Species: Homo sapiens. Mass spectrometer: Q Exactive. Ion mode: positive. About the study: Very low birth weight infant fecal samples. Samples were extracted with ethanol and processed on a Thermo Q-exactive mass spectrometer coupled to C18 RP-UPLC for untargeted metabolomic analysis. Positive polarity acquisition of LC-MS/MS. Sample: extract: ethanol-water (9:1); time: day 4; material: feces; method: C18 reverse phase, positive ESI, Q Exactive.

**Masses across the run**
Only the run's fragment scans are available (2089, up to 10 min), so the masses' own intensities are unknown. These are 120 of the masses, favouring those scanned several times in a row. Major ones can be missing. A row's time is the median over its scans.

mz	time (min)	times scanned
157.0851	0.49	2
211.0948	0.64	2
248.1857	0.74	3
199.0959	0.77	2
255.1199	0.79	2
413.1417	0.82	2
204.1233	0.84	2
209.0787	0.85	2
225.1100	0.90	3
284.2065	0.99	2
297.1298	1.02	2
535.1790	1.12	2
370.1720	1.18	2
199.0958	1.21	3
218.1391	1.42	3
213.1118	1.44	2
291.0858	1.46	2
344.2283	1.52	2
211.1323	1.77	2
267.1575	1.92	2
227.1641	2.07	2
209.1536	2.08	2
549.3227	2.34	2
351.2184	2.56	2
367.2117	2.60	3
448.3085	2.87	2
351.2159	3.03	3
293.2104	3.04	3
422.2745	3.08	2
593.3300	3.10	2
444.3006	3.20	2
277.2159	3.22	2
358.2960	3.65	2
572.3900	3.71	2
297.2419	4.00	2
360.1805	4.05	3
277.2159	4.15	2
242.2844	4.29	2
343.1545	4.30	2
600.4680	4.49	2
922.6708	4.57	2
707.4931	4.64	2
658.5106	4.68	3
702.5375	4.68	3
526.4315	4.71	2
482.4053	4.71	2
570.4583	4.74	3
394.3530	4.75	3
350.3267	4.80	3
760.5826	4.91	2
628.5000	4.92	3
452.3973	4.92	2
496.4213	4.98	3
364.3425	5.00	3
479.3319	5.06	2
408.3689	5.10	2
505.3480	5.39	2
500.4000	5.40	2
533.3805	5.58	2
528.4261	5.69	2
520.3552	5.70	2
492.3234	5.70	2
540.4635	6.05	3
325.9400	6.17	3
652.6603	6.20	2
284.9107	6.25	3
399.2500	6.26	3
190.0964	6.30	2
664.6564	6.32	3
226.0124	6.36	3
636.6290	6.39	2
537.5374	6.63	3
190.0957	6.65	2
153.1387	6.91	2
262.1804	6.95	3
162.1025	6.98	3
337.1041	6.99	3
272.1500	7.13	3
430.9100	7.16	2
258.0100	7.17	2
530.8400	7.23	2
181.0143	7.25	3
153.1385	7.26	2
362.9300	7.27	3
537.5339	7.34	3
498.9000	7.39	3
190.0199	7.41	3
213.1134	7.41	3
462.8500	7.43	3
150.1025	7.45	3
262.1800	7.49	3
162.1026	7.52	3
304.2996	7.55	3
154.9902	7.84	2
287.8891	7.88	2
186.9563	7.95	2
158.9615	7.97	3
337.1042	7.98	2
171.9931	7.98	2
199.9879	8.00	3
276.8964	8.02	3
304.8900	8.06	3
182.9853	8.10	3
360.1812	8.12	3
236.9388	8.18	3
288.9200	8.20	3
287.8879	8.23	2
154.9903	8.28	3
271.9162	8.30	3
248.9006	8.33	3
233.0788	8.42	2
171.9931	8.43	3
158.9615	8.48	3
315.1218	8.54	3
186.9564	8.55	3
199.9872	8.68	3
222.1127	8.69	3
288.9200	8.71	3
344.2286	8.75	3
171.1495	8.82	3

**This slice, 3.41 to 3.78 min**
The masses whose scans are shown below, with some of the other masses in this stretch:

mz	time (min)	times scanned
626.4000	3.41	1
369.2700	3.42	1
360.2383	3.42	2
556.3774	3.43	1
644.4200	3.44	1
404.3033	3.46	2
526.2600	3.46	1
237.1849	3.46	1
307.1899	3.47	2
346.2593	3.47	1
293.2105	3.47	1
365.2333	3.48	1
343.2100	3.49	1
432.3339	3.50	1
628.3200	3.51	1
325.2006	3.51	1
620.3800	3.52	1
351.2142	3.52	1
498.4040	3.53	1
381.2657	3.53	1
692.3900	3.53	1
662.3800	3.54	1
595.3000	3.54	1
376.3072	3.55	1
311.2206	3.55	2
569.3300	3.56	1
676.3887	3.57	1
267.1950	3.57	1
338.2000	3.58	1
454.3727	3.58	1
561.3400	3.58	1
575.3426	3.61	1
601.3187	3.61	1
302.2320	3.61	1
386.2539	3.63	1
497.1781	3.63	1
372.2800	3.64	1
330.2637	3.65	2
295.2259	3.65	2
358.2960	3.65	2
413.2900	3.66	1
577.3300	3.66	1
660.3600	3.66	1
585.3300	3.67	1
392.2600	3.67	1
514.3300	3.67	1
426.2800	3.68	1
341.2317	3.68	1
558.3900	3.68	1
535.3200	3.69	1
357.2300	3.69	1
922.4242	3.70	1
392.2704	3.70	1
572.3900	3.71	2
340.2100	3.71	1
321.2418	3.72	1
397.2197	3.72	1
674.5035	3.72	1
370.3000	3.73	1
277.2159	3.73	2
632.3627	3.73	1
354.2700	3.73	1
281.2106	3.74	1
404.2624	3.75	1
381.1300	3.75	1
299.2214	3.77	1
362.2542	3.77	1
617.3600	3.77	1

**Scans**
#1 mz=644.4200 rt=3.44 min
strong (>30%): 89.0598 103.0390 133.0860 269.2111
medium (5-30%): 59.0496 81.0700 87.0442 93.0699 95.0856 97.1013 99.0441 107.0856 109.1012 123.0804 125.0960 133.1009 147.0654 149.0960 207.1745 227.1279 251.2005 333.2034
Ion formula probably C30H62NO13+.
Peaks:
  59.0496: C3H7O+
  81.0700: C6H9+
  87.0442: C4H7O2+
  89.0598: C4H9O2+
  93.0699: C7H9+
  95.0856: C7H11+
  97.1013: C7H13+
  99.0441: C5H7O2+
  103.0390: C4H7O3+
  107.0856: C8H11+
  109.1012: C8H13+
  123.0804: C8H11O+
  125.0960: C8H13O+
  133.0860: C6H13O3+
  133.1009: C10H13+
  147.0654: C6H11O4+
  149.0960: C10H13O+
  207.1745: C14H23O+
  227.1279: C12H19O4+
  251.2005: C16H27O2+
  269.2111: C16H29O3+

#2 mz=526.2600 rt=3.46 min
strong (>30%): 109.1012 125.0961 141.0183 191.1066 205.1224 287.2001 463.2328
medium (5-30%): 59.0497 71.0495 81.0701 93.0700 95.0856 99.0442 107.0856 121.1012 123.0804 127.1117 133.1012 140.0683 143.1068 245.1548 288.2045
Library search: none. Candidate ion formulas, none certain: C33H36NO5+ 0.26; C24H41NNaO10+ 0.09. Fragments with one fitting formula: 133.1012 C10H13+, 109.1012 C8H13+, 107.0856 C8H11+, 95.0856 C7H11+, 93.0700 C7H9+, 81.0701 C6H9+, 59.0497 C3H7O+.

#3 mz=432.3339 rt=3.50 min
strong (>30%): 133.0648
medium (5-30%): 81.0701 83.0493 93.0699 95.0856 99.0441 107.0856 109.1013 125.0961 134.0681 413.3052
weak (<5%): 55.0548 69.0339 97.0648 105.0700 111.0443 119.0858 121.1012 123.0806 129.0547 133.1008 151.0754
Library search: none. Candidate ion formulas, none certain: C23H46NO6+ 0.13. Fragments with one fitting formula: 109.1013 C8H13+, 107.0856 C8H11+, 95.0856 C7H11+, 93.0699 C7H9+, 81.0701 C6H9+.

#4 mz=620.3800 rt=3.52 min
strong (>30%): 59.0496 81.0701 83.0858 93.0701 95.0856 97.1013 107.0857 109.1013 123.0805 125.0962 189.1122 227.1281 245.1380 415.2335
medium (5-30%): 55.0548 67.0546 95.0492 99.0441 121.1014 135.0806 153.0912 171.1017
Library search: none. Candidate ion formulas, none certain: C34H54NO9+ 0.26. Fragments with one fitting formula: 109.1013 C8H13+, 107.0857 C8H11+, 97.1013 C7H13+, 95.0856 C7H11+, 93.0701 C7H9+, 83.0858 C6H11+, 81.0701 C6H9+, 67.0546 C5H7+, 59.0496 C3H7O+, 55.0548 C4H7+.

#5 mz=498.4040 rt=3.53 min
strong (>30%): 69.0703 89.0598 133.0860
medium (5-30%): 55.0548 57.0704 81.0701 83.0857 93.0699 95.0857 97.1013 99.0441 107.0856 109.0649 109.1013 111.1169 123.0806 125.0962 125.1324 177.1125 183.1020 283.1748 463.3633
Likely formula C25H52O8 ([M+NH4]+, ion C25H56NO8+).
Candidates for C25H52O8 [M+NH4]+, with the chance of each:
  10% CCCCCCCCCCCC(O)COCCOCCOCCOCCOCCOCCO (in silico)
  4% CCCCCCCCCCCOCCOCCOCCOCCOCCOCCOCCO
  86% something else
Peaks:
  55.0548: C4H7+
  57.0704: C4H9+
  69.0703: C5H9+
  81.0701: C6H9+
  83.0857: C6H11+
  89.0598: C4H9O2+
  93.0699: C7H9+
  95.0857: C7H11+
  97.1013: C7H13+
  99.0441: C5H7O2+
  107.0856: C8H11+
  109.0649: C7H9O+
  109.1013: C8H13+
  111.1169: C8H15+
  123.0806: C8H11O+
  125.0962: C8H13O+
  125.1324: C9H17+
  133.0860: C6H13O3+
  177.1125: C8H17O4+
  183.1020: C10H15O3+
  283.1748: C12H27O7+
  463.3633: C25H51O7+

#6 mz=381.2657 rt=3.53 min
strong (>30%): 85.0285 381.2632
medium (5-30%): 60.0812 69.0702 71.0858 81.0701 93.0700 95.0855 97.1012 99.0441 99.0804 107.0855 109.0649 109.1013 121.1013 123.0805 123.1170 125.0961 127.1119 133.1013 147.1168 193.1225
Ion formula probably C22H37O5+.
Peaks:
  69.0702: C5H9+
  71.0858: C5H11+
  81.0701: C6H9+
  85.0285: C4H5O2+
  93.0700: C7H9+
  95.0855: C7H11+
  97.1012: C7H13+
  99.0441: C5H7O2+
  99.0804: C6H11O+
  107.0855: C8H11+
  109.0649: C7H9O+
  109.1013: C8H13+
  123.0805: C8H11O+
  123.1170: C9H15+
  125.0961: C8H13O+
  127.1119: C8H15O+
  133.1013: C10H13+
  147.1168: C11H15+
  193.1225: C12H17O2+
  381.2632: C22H37O5+ precursor

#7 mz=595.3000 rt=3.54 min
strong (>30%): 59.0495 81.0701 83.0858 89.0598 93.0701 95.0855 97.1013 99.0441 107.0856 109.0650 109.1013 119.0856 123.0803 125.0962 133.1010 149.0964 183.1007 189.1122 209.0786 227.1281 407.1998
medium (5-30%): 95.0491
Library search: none. Formula: undetermined. Fragments with one fitting formula: 133.1010 C10H13+, 119.0856 C9H11+, 109.1013 C8H13+, 107.0856 C8H11+, 97.1013 C7H13+, 95.0855 C7H11+, 93.0701 C7H9+, 89.0598 C4H9O2+, 83.0858 C6H11+, 81.0701 C6H9+, 59.0495 C3H7O+. Possible markers: 89.0598 (polyethylene glycol unit).

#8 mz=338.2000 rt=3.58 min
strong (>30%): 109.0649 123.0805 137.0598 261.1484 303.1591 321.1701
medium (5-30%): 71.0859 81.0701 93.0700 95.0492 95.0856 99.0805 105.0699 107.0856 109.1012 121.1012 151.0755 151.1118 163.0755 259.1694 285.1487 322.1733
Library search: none. Formula: undetermined. Fragments with one fitting formula: 109.1012 C8H13+, 107.0856 C8H11+, 105.0699 C8H9+, 95.0856 C7H11+, 93.0700 C7H9+, 81.0701 C6H9+, 71.0859 C5H11+.

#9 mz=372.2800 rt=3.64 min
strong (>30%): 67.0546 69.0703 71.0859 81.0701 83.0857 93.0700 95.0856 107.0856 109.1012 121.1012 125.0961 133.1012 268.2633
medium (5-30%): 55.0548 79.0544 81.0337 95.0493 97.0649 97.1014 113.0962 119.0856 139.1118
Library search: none. Formula: undetermined. Fragments with one fitting formula: 133.1012 C10H13+, 119.0856 C9H11+, 109.1012 C8H13+, 107.0856 C8H11+, 97.1014 C7H13+, 95.0856 C7H11+, 93.0700 C7H9+, 83.0857 C6H11+, 81.0701 C6H9+, 79.0544 C6H7+, 71.0859 C5H11+, 69.0703 C5H9+, 67.0546 C5H7+, 55.0548 C4H7+.

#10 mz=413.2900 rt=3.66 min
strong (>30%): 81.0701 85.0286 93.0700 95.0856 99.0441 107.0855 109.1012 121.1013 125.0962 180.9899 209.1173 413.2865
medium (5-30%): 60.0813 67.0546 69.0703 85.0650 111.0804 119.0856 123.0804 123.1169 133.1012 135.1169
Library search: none. Formula: undetermined. Fragments with one fitting formula: 135.1169 C10H15+, 133.1012 C10H13+, 123.1169 C9H15+, 119.0856 C9H11+, 109.1012 C8H13+, 107.0855 C8H11+, 95.0856 C7H11+, 93.0700 C7H9+, 85.0286 C4H5O2+, 81.0701 C6H9+, 69.0703 C5H9+, 67.0546 C5H7+, 60.0813 C3H10N+. Possible markers: 85.0286 (the acylcarnitine marker).

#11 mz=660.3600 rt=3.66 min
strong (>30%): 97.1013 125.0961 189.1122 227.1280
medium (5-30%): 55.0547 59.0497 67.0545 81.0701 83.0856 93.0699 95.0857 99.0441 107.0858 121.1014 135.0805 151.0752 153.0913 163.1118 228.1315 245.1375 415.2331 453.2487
Ion formula probably C32H54NO13+. This spectrum alone may not be enough to confirm it.
Peaks:
  55.0547: C4H7+
  59.0497: C3H7O+
  67.0545: C5H7+
  81.0701: C6H9+
  83.0856: C6H11+
  93.0699: C7H9+
  95.0857: C7H11+
  97.1013: C7H13+
  99.0441: C5H7O2+
  107.0858: C8H11+
  125.0961: C8H13O+
  135.0805: C9H11O+
  151.0752: C9H11O2+
  153.0913: C9H13O2+
  163.1118: C11H15O+
  189.1122: C9H17O4+
  227.1280: C12H19O4+
  245.1375: C12H21O5+
  415.2331: C21H35O8+
  453.2487: C24H37O8+

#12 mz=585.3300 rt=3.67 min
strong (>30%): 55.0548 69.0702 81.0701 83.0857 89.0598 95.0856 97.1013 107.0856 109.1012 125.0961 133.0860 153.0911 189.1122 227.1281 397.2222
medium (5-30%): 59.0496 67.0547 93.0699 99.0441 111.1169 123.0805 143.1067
Ion formula probably C30H49O11+.
Peaks:
  55.0548: C4H7+
  59.0496: C3H7O+
  67.0547: C5H7+
  69.0702: C5H9+
  81.0701: C6H9+
  83.0857: C6H11+
  89.0598: C4H9O2+
  93.0699: C7H9+
  95.0856: C7H11+
  97.1013: C7H13+
  99.0441: C5H7O2+
  107.0856: C8H11+
  109.1012: C8H13+
  111.1169: C8H15+
  123.0805: C8H11O+
  125.0961: C8H13O+
  133.0860: C6H13O3+
  143.1067: C8H15O2+
  153.0911: C9H13O2+
  189.1122: C9H17O4+
  227.1281: C12H19O4+
  397.2222: C21H33O7+

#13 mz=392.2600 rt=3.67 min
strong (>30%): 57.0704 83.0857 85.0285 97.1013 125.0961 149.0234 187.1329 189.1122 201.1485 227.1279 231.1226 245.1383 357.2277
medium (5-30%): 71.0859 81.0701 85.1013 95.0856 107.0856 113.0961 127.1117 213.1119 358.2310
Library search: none. Formula: undetermined. Fragments with one fitting formula: 107.0856 C8H11+, 97.1013 C7H13+, 95.0856 C7H11+, 85.1013 C6H13+, 85.0285 C4H5O2+, 83.0857 C6H11+, 81.0701 C6H9+, 71.0859 C5H11+, 57.0704 C4H9+.

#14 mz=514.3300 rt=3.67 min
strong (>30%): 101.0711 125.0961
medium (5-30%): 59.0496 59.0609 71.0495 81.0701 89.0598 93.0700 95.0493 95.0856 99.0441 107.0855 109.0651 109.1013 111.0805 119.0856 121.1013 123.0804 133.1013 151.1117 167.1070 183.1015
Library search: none. Formula: undetermined. Fragments with one fitting formula: 133.1013 C10H13+, 119.0856 C9H11+, 109.1013 C8H13+, 107.0855 C8H11+, 101.0711 C4H9N2O+, 95.0856 C7H11+, 93.0700 C7H9+, 89.0598 C4H9O2+, 81.0701 C6H9+, 59.0609 C2H7N2+, 59.0496 C3H7O+.

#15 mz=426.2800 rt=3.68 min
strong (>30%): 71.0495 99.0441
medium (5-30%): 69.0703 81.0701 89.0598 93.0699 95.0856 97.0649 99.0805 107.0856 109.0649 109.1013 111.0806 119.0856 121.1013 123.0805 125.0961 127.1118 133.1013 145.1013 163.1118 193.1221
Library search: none. Formula: undetermined. Fragments with one fitting formula: 145.1013 C11H13+, 133.1013 C10H13+, 119.0856 C9H11+, 109.1013 C8H13+, 107.0856 C8H11+, 95.0856 C7H11+, 93.0699 C7H9+, 89.0598 C4H9O2+, 81.0701 C6H9+, 69.0703 C5H9+.

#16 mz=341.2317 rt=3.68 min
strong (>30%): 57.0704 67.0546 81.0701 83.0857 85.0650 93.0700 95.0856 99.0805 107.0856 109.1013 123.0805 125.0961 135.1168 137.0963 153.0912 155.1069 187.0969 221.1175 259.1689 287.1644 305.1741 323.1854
Composition C19H33O5+; not identified further. A better scan would help confirm this.
Peaks:
  57.0704: C4H9+
  67.0546: C5H7+
  81.0701: C6H9+
  83.0857: C6H11+
  85.0650: C5H9O+
  93.0700: C7H9+
  95.0856: C7H11+
  99.0805: C6H11O+
  107.0856: C8H11+
  109.1013: C8H13+
  123.0805: C8H11O+
  125.0961: C8H13O+
  135.1168: C10H15+
  137.0963: C9H13O+
  153.0912: C9H13O2+
  155.1069: C9H15O2+
  187.0969: C9H15O4+
  259.1689: C17H23O2+

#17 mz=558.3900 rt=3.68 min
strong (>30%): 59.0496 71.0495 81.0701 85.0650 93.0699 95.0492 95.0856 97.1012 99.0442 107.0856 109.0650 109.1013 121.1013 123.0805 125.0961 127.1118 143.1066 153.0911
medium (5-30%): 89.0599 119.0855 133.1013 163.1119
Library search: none. Candidate ion formulas, none certain: C30H57NO6P+ 0.32. Fragments with one fitting formula: 133.1013 C10H13+, 119.0855 C9H11+, 109.1013 C8H13+, 107.0856 C8H11+, 97.1012 C7H13+, 95.0856 C7H11+, 93.0699 C7H9+, 89.0599 C4H9O2+, 81.0701 C6H9+, 59.0496 C3H7O+. Possible markers: 89.0599 (polyethylene glycol unit).

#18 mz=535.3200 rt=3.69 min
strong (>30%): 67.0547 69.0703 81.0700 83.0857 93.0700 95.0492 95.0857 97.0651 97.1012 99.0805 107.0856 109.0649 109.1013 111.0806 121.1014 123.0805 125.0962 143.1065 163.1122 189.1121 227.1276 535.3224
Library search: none. Candidate ion formulas, none certain: C30H48O6P+ 0.34. Fragments with one fitting formula: 109.1013 C8H13+, 107.0856 C8H11+, 97.1012 C7H13+, 95.0857 C7H11+, 93.0700 C7H9+, 83.0857 C6H11+, 81.0700 C6H9+, 69.0703 C5H9+, 67.0547 C5H7+.

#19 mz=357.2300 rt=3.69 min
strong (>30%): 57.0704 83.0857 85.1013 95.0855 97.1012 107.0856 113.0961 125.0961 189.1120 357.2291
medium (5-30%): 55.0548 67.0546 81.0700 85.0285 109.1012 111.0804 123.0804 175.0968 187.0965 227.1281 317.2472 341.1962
Ion formula probably C19H33O6+. This spectrum alone may not be enough to confirm it.
Peaks:
  55.0548: C4H7+
  57.0704: C4H9+
  67.0546: C5H7+
  81.0700: C6H9+
  83.0857: C6H11+
  85.0285: C4H5O2+
  85.1013: C6H13+
  95.0855: C7H11+
  97.1012: C7H13+
  107.0856: C8H11+
  109.1012: C8H13+
  111.0804: C7H11O+
  113.0961: C7H13O+
  123.0804: C8H11O+
  125.0961: C8H13O+
  175.0968: C8H15O4+
  187.0965: C9H15O4+
  189.1120: C9H17O4+
  227.1281: C12H19O4+
  341.1962: C18H29O6+
  357.2291: C19H33O6+ precursor

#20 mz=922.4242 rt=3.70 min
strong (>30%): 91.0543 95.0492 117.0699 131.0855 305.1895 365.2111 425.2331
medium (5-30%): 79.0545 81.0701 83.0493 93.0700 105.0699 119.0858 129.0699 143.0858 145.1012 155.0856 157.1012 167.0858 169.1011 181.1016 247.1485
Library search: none. Formula: undetermined. Fragments with one fitting formula: 169.1011 C13H13+, 157.1012 C12H13+, 155.0856 C12H11+, 145.1012 C11H13+, 143.0858 C11H11+, 131.0855 C10H11+, 129.0699 C10H9+, 119.0858 C9H11+, 117.0699 C9H9+, 105.0699 C8H9+, 93.0700 C7H9+, 91.0543 C7H7+, 81.0701 C6H9+, 79.0545 C6H7+. Possible markers: 91.0543 (benzyl or tropylium).

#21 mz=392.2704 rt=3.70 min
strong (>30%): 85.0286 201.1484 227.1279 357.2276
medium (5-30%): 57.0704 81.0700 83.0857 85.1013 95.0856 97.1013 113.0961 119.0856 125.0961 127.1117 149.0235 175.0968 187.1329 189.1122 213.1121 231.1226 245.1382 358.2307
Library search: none. Formula: undetermined. Fragments with one fitting formula: 119.0856 C9H11+, 97.1013 C7H13+, 95.0856 C7H11+, 85.1013 C6H13+, 85.0286 C4H5O2+, 83.0857 C6H11+, 81.0700 C6H9+, 57.0704 C4H9+.

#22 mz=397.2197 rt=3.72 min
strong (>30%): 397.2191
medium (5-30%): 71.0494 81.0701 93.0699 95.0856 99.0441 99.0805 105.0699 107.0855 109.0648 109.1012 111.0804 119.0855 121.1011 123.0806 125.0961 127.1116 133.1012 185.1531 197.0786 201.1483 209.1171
Ion formula probably C19H34NaO7+. This spectrum alone may not be enough to confirm it.
Peaks:
  71.0494: C4H7O+
  81.0701: C6H9+
  93.0699: C7H9+
  95.0856: C7H11+
  99.0441: C5H7O2+
  99.0805: C6H11O+
  105.0699: C8H9+
  107.0855: C8H11+
  109.0648: C7H9O+
  109.1012: C8H13+
  111.0804: C7H11O+
  119.0855: C9H11+
  123.0806: C8H11O+
  125.0961: C8H13O+
  127.1116: C8H15O+
  133.1012: C10H13+
  185.1531: C11H21O2+
  197.0786: C8H14NaO4+
  201.1483: C11H21O3+
  209.1171: C12H17O3+
  397.2191: C19H34NaO7+ precursor

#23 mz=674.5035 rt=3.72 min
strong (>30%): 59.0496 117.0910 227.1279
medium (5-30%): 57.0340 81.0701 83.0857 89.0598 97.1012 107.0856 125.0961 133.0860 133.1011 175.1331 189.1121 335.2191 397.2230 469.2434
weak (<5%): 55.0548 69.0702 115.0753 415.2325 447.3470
Likely PPG (11), CC(O)COC(C)COC(C)COC(C)COC(C)COC(C)COC(C)COC(C)COC(C)COC(C)COC(C)CO (C33H68O12, [M+NH4]+). Likely class: Organooxygen compounds. A better scan would help confirm this.
Candidates for C33H68O12 [M+NH4]+, with the chance of each:
  81% PPG (11), CC(O)COC(C)COC(C)COC(C)COC(C)COC(C)COC(C)COC(C)COC(C)COC(C)COC(C)CO
  19% something else
Peaks:
  55.0548: C4H7+
  57.0340: C3H5O+
  59.0496: C3H7O+
  69.0702: C5H9+
  81.0701: C6H9+
  83.0857: C6H11+
  89.0598: C4H9O2+ (piece *COC(C)CO)
  97.1012: C7H13+
  107.0856: C8H11+
  115.0753: C6H11O2+
  117.0910: C6H13O2+
  125.0961: C8H13O+
  133.0860: C6H13O3+
  133.1011: C10H13+
  175.1331: C9H19O3+
  189.1121: C9H17O4+
  227.1279: C12H19O4+

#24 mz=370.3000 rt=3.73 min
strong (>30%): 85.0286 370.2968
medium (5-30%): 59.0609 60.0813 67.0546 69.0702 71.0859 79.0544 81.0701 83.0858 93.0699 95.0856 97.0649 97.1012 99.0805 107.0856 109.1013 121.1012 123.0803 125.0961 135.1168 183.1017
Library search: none. Formula: undetermined. Fragments with one fitting formula: 135.1168 C10H15+, 109.1013 C8H13+, 107.0856 C8H11+, 97.1012 C7H13+, 95.0856 C7H11+, 93.0699 C7H9+, 85.0286 C4H5O2+, 83.0858 C6H11+, 81.0701 C6H9+, 79.0544 C6H7+, 71.0859 C5H11+, 69.0702 C5H9+, 67.0546 C5H7+, 60.0813 C3H10N+, 59.0609 C2H7N2+. Possible markers: 85.0286 (the acylcarnitine marker).

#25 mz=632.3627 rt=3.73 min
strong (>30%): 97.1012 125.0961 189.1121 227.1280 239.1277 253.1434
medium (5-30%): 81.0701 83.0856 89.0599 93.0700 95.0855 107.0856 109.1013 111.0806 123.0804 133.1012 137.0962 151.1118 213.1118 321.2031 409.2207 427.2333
Ion formula probably C29H55NNaO12+. This ion alone may not settle the call.
Peaks:
  81.0701: C6H9+
  83.0856: C6H11+
  89.0599: C4H9O2+
  93.0700: C7H9+
  95.0855: C7H11+
  97.1012: C7H13+
  107.0856: C8H11+
  109.1013: C8H13+
  111.0806: C7H11O+
  123.0804: C8H11O+
  125.0961: C8H13O+
  133.1012: C10H13+
  137.0962: C9H13O+
  151.1118: C10H15O+
  189.1121: C9H17O4+
  213.1118: C11H17O4+
  227.1280: C12H19O4+
  239.1277: C13H19O4+
  253.1434: C14H21O4+
  321.2031: C17H30NaO4+
  409.2207: C20H34NaO7+
  427.2333: C20H36NaO8+

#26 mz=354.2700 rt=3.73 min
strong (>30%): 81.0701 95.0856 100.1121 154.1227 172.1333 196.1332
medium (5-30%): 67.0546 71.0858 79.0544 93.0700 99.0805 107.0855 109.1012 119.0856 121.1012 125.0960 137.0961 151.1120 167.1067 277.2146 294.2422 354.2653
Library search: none. Formula: undetermined. Fragments with one fitting formula: 119.0856 C9H11+, 109.1012 C8H13+, 107.0855 C8H11+, 100.1121 C6H14N+, 95.0856 C7H11+, 93.0700 C7H9+, 81.0701 C6H9+, 79.0544 C6H7+, 71.0858 C5H11+, 67.0546 C5H7+.

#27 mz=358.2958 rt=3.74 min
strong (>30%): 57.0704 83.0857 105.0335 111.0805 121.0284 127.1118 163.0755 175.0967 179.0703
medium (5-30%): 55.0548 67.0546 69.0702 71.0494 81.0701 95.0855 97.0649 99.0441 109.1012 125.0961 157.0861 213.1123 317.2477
Ion formula probably C20H40NO4+. A better scan would help confirm this.
Peaks:
  55.0548: C4H7+
  57.0704: C4H9+
  67.0546: C5H7+
  69.0702: C5H9+
  71.0494: C4H7O+
  81.0701: C6H9+
  83.0857: C6H11+
  95.0855: C7H11+
  97.0649: C6H9O+
  99.0441: C5H7O2+
  105.0335: C7H5O+
  109.1012: C8H13+
  111.0805: C7H11O+
  121.0284: C7H5O2+
  125.0961: C8H13O+
  127.1118: C8H15O+
  157.0861: C8H13O3+
  163.0755: C10H11O2+
  175.0967: C8H15O4+

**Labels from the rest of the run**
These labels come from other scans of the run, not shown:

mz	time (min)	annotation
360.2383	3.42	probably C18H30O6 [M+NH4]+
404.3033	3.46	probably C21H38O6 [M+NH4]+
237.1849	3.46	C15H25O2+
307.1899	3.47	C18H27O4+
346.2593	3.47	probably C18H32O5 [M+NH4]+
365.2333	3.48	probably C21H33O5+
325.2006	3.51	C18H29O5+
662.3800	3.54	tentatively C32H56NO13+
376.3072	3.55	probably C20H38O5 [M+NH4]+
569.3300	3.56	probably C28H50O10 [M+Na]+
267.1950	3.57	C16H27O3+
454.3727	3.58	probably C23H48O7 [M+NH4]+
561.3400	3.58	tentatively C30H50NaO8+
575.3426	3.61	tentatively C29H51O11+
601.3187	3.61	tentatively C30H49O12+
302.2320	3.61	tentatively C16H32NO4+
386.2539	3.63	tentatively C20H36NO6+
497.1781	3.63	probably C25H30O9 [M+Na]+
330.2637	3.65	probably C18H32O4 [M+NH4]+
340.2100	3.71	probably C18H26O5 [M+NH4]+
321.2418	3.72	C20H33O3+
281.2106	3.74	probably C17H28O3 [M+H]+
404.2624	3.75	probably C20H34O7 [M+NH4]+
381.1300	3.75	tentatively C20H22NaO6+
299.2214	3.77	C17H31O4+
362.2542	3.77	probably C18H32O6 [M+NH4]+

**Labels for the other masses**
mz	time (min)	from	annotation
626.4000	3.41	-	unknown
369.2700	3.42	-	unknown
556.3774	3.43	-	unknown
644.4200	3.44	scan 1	tentatively C30H62NO13+
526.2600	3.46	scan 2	unknown
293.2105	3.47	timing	probably [M+H-2H2O]+ of the molecule that gives 346.2593 (C18H32O5)
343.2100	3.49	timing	probably [M+H]+ of the molecule that gives 360.2383 (C18H30O6)
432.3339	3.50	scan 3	unknown
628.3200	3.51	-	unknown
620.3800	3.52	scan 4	unknown
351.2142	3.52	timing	probably [M+Na]+ of the molecule that gives 346.2593 (C18H32O5)
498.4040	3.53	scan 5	probably C25H52O8 [M+NH4]+
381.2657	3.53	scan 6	tentatively C22H37O5+
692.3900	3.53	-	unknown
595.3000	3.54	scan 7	unknown
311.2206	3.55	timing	probably [M+H-H2O]+ of the molecule that gives 346.2593 (C18H32O5)
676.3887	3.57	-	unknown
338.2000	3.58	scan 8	unknown
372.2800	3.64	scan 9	unknown
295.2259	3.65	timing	probably [M+H-H2O]+ of the molecule that gives 330.2637 (C18H32O4)
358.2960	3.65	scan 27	tentatively C20H40NO4+
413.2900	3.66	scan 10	unknown
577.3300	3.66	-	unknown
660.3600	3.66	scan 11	tentatively C32H54NO13+
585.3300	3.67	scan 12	tentatively C30H49O11+
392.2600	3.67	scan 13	unknown
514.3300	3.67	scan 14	unknown
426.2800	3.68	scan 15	unknown
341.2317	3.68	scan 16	probably C19H33O5+
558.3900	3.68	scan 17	unknown
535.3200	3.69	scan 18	unknown
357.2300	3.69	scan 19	tentatively C19H33O6+
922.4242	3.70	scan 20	unknown
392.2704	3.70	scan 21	unknown
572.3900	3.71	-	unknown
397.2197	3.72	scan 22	tentatively C19H34NaO7+
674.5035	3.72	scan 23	likely PPG (11), C33H68O12 [M+NH4]+, usually a lab contaminant
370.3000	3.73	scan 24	unknown
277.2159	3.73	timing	probably [M+H-2H2O]+ of the molecule that gives 330.2637 (C18H32O4)
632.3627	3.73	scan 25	tentatively C29H55NNaO12+
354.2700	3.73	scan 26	unknown
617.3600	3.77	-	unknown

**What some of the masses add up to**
- At 3.42 min, 2 masses probably come from one molecule, C18H30O6: 360.2383 [M+NH4]+ and 343.2100 [M+H]+.
- At 3.47 min, 4 masses probably come from one molecule, C18H32O5: 346.2593 [M+NH4]+, 351.2142 [M+Na]+, 311.2206 [M+H-H2O]+ and 293.2105 [M+H-2H2O]+.
- At 3.65 min, 3 masses probably come from one molecule, C18H32O4: 330.2637 [M+NH4]+, 295.2259 [M+H-H2O]+ and 277.2159 [M+H-2H2O]+.